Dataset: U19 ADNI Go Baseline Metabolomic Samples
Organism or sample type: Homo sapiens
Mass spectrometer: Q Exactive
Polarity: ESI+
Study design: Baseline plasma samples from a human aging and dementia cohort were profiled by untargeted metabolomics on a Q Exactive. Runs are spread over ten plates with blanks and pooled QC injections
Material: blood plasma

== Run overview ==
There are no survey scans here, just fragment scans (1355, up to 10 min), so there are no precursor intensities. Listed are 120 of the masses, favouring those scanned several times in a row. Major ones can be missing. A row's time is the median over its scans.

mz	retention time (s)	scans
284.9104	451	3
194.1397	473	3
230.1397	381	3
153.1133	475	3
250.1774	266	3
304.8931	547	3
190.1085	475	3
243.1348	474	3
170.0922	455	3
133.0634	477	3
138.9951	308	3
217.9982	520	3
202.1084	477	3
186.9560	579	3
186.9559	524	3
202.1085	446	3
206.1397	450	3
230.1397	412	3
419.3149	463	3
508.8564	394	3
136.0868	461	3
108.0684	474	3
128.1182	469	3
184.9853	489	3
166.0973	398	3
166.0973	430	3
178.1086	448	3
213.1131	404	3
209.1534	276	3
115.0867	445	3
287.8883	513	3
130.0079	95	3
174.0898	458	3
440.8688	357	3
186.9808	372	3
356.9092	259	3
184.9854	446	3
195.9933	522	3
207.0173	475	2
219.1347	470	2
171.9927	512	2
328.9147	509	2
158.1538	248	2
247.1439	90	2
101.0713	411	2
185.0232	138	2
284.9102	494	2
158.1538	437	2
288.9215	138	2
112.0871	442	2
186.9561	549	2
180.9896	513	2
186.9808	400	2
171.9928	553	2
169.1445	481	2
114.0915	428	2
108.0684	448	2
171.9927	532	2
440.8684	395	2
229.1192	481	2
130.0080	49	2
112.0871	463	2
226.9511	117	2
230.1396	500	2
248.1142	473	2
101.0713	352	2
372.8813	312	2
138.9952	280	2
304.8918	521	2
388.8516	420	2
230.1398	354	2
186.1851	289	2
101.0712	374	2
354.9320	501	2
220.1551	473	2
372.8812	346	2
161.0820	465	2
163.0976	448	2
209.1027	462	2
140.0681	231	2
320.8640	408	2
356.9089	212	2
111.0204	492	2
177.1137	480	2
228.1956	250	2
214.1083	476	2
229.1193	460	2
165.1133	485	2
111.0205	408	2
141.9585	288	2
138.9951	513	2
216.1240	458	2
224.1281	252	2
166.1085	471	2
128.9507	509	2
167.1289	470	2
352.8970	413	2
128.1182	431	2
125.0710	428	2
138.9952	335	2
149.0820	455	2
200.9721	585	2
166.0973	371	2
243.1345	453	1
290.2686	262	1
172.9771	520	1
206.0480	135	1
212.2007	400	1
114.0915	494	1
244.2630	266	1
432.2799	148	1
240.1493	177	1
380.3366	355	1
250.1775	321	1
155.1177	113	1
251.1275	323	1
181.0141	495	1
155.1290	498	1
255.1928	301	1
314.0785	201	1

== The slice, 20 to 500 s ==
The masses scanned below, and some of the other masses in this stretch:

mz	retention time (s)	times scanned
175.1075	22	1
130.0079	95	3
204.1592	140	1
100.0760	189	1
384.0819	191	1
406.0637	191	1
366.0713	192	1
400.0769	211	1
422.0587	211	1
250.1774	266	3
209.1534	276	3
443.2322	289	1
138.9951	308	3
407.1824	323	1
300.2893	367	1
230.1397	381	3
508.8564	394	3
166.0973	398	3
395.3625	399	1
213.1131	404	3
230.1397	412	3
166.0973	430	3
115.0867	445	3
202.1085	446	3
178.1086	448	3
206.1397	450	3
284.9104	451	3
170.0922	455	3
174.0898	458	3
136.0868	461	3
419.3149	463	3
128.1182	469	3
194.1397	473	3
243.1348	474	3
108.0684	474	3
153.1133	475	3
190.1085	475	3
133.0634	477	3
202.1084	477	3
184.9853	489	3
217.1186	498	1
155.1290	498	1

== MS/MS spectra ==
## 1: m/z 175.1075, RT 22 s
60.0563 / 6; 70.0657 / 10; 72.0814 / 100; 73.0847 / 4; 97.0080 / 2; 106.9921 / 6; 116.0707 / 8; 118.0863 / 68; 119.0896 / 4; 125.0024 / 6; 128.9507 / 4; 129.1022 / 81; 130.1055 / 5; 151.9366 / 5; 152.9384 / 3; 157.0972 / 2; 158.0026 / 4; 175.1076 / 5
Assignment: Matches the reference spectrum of Gly-Val. Formula C7H14N2O3, ion [M+H]+, structure CC(C)C(NC(=O)CN)C(=O)O.
Annotated peaks: 175.1076 precursor | 157.0972 C7H13N2O2+ | 129.1022 C6H13N2O+ | 118.0863 C5H12NO2+ (*NC(C(=O)O)C(C)C) | 116.0707 C5H10NO2+ (*NC(C(=O)O)C(C)C) | 72.0814 C4H10N+ valine immonium | 70.0657 C4H8N+

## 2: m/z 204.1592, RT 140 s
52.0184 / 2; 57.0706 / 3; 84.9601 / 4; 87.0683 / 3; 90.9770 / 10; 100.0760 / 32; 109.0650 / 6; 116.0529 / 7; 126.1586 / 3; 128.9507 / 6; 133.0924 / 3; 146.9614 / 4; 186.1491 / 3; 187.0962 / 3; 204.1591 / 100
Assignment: C10H22NO3+; most likely C10H21NO3 as [M+H]+. No structure assigned. Confidence 0.95.
Annotated peaks: 204.1591 precursor | 186.1491 C10H20NO2+ | 109.0650 C7H9O+ | 100.0760 C5H10NO+ | 57.0706 C4H9+ | 52.0184 C3H2N+

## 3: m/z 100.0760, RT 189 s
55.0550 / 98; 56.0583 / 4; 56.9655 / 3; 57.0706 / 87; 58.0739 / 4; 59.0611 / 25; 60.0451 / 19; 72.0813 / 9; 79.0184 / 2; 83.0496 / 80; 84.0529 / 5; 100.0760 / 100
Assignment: The ion is C5H10NO+. Confidence 1.00.
Annotated peaks: 100.0760 precursor | 83.0496 C5H7O+ | 72.0813 C4H10N+ | 60.0451 C2H6NO+ | 57.0706 C4H9+ | 55.0550 C4H7+

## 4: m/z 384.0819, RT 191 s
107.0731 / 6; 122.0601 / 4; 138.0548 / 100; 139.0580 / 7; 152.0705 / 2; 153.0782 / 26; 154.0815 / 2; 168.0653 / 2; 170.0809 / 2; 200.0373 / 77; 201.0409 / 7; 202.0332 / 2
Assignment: Putatively Pantoprazole (C16H15F2N3O4S, [M+H]+): COc1ccnc(CS(=O)c2nc3cc(OC(F)F)ccc3[nH]2)c1OC.
Annotated peaks: 200.0373 C8H10NO3S+ (*S(=O)Cc1nccc(OC)c1OC) | 153.0782 C8H11NO2+• | 152.0705 C8H10NO2+ (*Cc1nccc(OC)c1OC) | 138.0548 C7H8NO2+ (*c1nccc(OC)c1OC) | 122.0601 C7H8NO+

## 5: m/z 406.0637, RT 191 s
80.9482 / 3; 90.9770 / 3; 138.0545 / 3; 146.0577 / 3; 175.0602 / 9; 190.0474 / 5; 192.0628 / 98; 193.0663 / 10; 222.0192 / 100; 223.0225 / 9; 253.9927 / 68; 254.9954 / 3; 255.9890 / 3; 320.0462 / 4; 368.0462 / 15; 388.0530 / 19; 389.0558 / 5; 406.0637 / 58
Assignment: Elutes with scan 4, and the two masses fit one molecule, C16H15F2N3O4S, as [M+H]+ there and [M+Na]+ here. Neutral formula C16H15F2N3O4S ([M+Na]+); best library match Pantoprazole, SMILES COc1ccnc(CS(=O)c2nc3cc(OC(F)F)ccc3[nH]2)c1OC.
Annotated peaks: 406.0637 precursor | 388.0530 C16H13F2N3NaO3S+ | 253.9927 C10H5FNO4S+ | 146.0577 C7H9NNaO+ | 138.0545 C7H8NO2+ (*c1nccc(OC)c1OC)

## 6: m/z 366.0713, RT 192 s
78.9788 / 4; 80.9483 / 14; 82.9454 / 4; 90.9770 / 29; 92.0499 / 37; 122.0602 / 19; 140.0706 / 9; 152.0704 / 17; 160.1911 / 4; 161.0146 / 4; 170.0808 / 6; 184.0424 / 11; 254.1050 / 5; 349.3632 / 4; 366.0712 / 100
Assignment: The ion is C16H14F2N3O3S+. Confidence 0.96.
Annotated peaks: 366.0712 precursor | 254.1050 C15H14N2O2+• | 184.0424 C8H10NO2S+ | 152.0704 C8H10NO2+ | 140.0706 C7H10NO2+ | 122.0602 C7H8NO+

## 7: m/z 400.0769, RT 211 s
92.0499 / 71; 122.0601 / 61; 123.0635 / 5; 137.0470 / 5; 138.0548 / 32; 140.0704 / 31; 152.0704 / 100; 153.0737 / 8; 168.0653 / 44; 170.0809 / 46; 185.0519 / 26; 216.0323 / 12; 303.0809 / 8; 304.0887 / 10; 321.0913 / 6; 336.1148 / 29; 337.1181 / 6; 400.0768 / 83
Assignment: Likely COc1ccnc(CS(=O)(=O)c2nc3ccc(OC(F)F)cc3[nH]2)c1OC (C16H15F2N3O5S, [M+H]+). Confidence 0.71. Likely class: Benzimidazoles.
Annotated peaks: 400.0768 precursor | 336.1148 C16H16F2N3O3+ | 304.0887 C15H12F2N3O2+ | 216.0323 C8H10NO4S+ (*S(=O)(=O)Cc1nccc(OC)c1OC) | 152.0704 C8H10NO2+ (*Cc1nccc(OC)c1OC) | 140.0704 C7H10NO2+ (*c1nccc(OC)c1OC) | 138.0548 C7H8NO2+ (*c1nccc(OC)c1OC) | 122.0601 C7H8NO+
Structure candidates for C16H15F2N3O5S [M+H]+, most likely first: COc1ccnc(CS(=O)(=O)c2nc3ccc(OC(F)F)cc3[nH]2)c1OC, p=0.71 | COc1ccnc(CS(=O)(=O)c2nc3ccccc3n2OC(F)F)c1OC, p=0.04 | something else, p=0.25

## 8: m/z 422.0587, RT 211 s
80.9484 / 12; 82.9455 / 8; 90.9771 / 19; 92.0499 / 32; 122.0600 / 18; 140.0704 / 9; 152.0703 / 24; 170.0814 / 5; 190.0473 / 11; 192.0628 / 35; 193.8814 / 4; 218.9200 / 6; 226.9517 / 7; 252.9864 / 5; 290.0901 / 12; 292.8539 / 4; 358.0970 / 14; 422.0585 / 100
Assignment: Comes out with scan 7, and the two masses fit one molecule, C16H15F2N3O5S, as [M+H]+ there and [M+Na]+ here. The ion is then C16H15F2N3NaO5S+.

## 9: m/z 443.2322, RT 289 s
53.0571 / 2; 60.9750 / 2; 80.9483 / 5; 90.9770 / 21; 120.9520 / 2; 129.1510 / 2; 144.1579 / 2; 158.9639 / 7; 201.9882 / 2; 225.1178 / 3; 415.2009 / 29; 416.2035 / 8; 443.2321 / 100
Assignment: Best ion formula, uncertain: C28H31N2O3+.

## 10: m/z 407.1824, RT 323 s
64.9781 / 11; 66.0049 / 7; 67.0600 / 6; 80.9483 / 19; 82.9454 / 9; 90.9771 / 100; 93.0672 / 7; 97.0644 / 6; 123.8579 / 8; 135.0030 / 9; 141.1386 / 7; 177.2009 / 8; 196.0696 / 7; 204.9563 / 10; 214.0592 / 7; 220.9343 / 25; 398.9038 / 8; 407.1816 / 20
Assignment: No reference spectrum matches. Formula: undetermined. By mass alone: 141.1386 C8H17N2+, 97.0644 C6H9O+.

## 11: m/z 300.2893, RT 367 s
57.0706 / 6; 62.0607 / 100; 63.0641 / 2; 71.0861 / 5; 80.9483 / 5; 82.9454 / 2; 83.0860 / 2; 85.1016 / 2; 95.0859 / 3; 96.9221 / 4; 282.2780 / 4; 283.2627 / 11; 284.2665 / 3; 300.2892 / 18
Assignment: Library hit: Palmitoylethanolamide; C18H37NO2; [M+H]+; CCCCCCCCCCCCCCCC(=O)NCCO. Lipid shorthand: NAE 16:0. The spectrum does not place double bonds or branches.
Annotated peaks: 300.2892 precursor | 283.2627 C18H35O2+ | 95.0859 C7H11+ | 85.1016 C6H13+ | 83.0860 C6H11+ | 71.0861 C5H11+ | 62.0607 C2H8NO+ | 57.0706 C4H9+

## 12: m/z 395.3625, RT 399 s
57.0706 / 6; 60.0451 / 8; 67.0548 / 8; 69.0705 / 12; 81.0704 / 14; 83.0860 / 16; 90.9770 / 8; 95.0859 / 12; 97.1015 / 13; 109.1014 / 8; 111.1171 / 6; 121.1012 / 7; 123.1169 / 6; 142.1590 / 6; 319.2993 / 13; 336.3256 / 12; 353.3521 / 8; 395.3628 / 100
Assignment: The ion is C24H47N2O2+. Confidence 0.93.
Annotated peaks: 395.3628 precursor | 353.3521 C22H45N2O+ | 336.3256 C22H42NO+ | 319.2993 C22H39O+ | 142.1590 C9H20N+ | 123.1169 C9H15+ | 121.1012 C9H13+ | 111.1171 C8H15+ | 109.1014 C8H13+ | 97.1015 C7H13+ | 95.0859 C7H11+ | 83.0860 C6H11+ | 81.0704 C6H9+ | 69.0705 C5H9+ | 67.0548 C5H7+ | 60.0451 C2H6NO+ | 57.0706 C4H9+

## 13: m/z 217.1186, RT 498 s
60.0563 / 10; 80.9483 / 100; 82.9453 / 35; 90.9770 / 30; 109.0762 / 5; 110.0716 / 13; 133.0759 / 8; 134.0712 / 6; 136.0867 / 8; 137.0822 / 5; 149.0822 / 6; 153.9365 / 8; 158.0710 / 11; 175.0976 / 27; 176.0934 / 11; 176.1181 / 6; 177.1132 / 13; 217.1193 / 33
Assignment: Best ion formula, uncertain: C10H13N6+. A better scan would help confirm this.

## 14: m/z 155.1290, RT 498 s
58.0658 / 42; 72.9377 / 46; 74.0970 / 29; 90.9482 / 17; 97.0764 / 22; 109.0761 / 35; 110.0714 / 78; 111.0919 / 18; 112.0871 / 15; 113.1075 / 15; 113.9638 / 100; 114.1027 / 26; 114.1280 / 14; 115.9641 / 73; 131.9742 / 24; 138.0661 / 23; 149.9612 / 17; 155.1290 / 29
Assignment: Best ion formula, uncertain: C7H15N4+.

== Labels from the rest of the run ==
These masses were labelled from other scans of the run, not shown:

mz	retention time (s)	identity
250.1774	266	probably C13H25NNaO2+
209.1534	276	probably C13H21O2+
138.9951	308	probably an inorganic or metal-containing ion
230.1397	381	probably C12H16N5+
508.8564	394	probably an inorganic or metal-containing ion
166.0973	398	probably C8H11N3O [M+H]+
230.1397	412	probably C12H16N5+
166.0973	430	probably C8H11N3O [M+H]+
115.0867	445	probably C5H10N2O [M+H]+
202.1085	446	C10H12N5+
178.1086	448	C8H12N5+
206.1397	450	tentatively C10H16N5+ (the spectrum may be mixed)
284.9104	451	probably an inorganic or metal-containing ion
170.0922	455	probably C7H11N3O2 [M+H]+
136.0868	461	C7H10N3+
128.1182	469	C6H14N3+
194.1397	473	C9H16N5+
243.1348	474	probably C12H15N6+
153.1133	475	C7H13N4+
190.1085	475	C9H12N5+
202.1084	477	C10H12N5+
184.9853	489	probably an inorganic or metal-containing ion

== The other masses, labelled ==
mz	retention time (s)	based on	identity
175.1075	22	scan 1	putatively Gly-Val, C7H14N2O3 [M+H]+
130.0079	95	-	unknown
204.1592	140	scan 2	probably C10H21NO3 [M+H]+
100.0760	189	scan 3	C5H10NO+
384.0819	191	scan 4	putatively Pantoprazole, C16H15F2N3O4S [M+H]+
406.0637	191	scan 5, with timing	probably [M+Na]+ of the molecule that gives 384.0819 (putatively Pantoprazole)
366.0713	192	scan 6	C16H14F2N3O3S+
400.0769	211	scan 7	likely COc1ccnc(CS(=O)(=O)c2nc3ccc(OC(F)F)cc3[nH]2)c1OC, C16H15F2N3O5S [M+H]+
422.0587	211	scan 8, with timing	probably [M+Na]+ of the molecule that gives 400.0769 (C16H15F2N3O5S)
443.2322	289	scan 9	tentatively C28H31N2O3+
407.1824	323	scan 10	unknown
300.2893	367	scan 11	putatively Palmitoylethanolamide or an isomer, C18H37NO2 [M+H]+
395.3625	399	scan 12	C24H47N2O2+
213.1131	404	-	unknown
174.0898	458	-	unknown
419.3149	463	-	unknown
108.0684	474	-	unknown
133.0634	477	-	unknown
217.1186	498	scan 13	tentatively C10H13N6+
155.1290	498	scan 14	tentatively C7H15N4+

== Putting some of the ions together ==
- At 191 s, 2 masses probably come from one molecule, putatively Pantoprazole (C16H15F2N3O4S): 384.0819 [M+H]+ and 406.0637 [M+Na]+.
- At 211 s, 2 masses probably come from one molecule, likely COc1ccnc(CS(=O)(=O)c2nc3ccc(OC(F)F)cc3[nH]2)c1OC (C16H15F2N3O5S): 400.0769 [M+H]+ and 422.0587 [M+Na]+.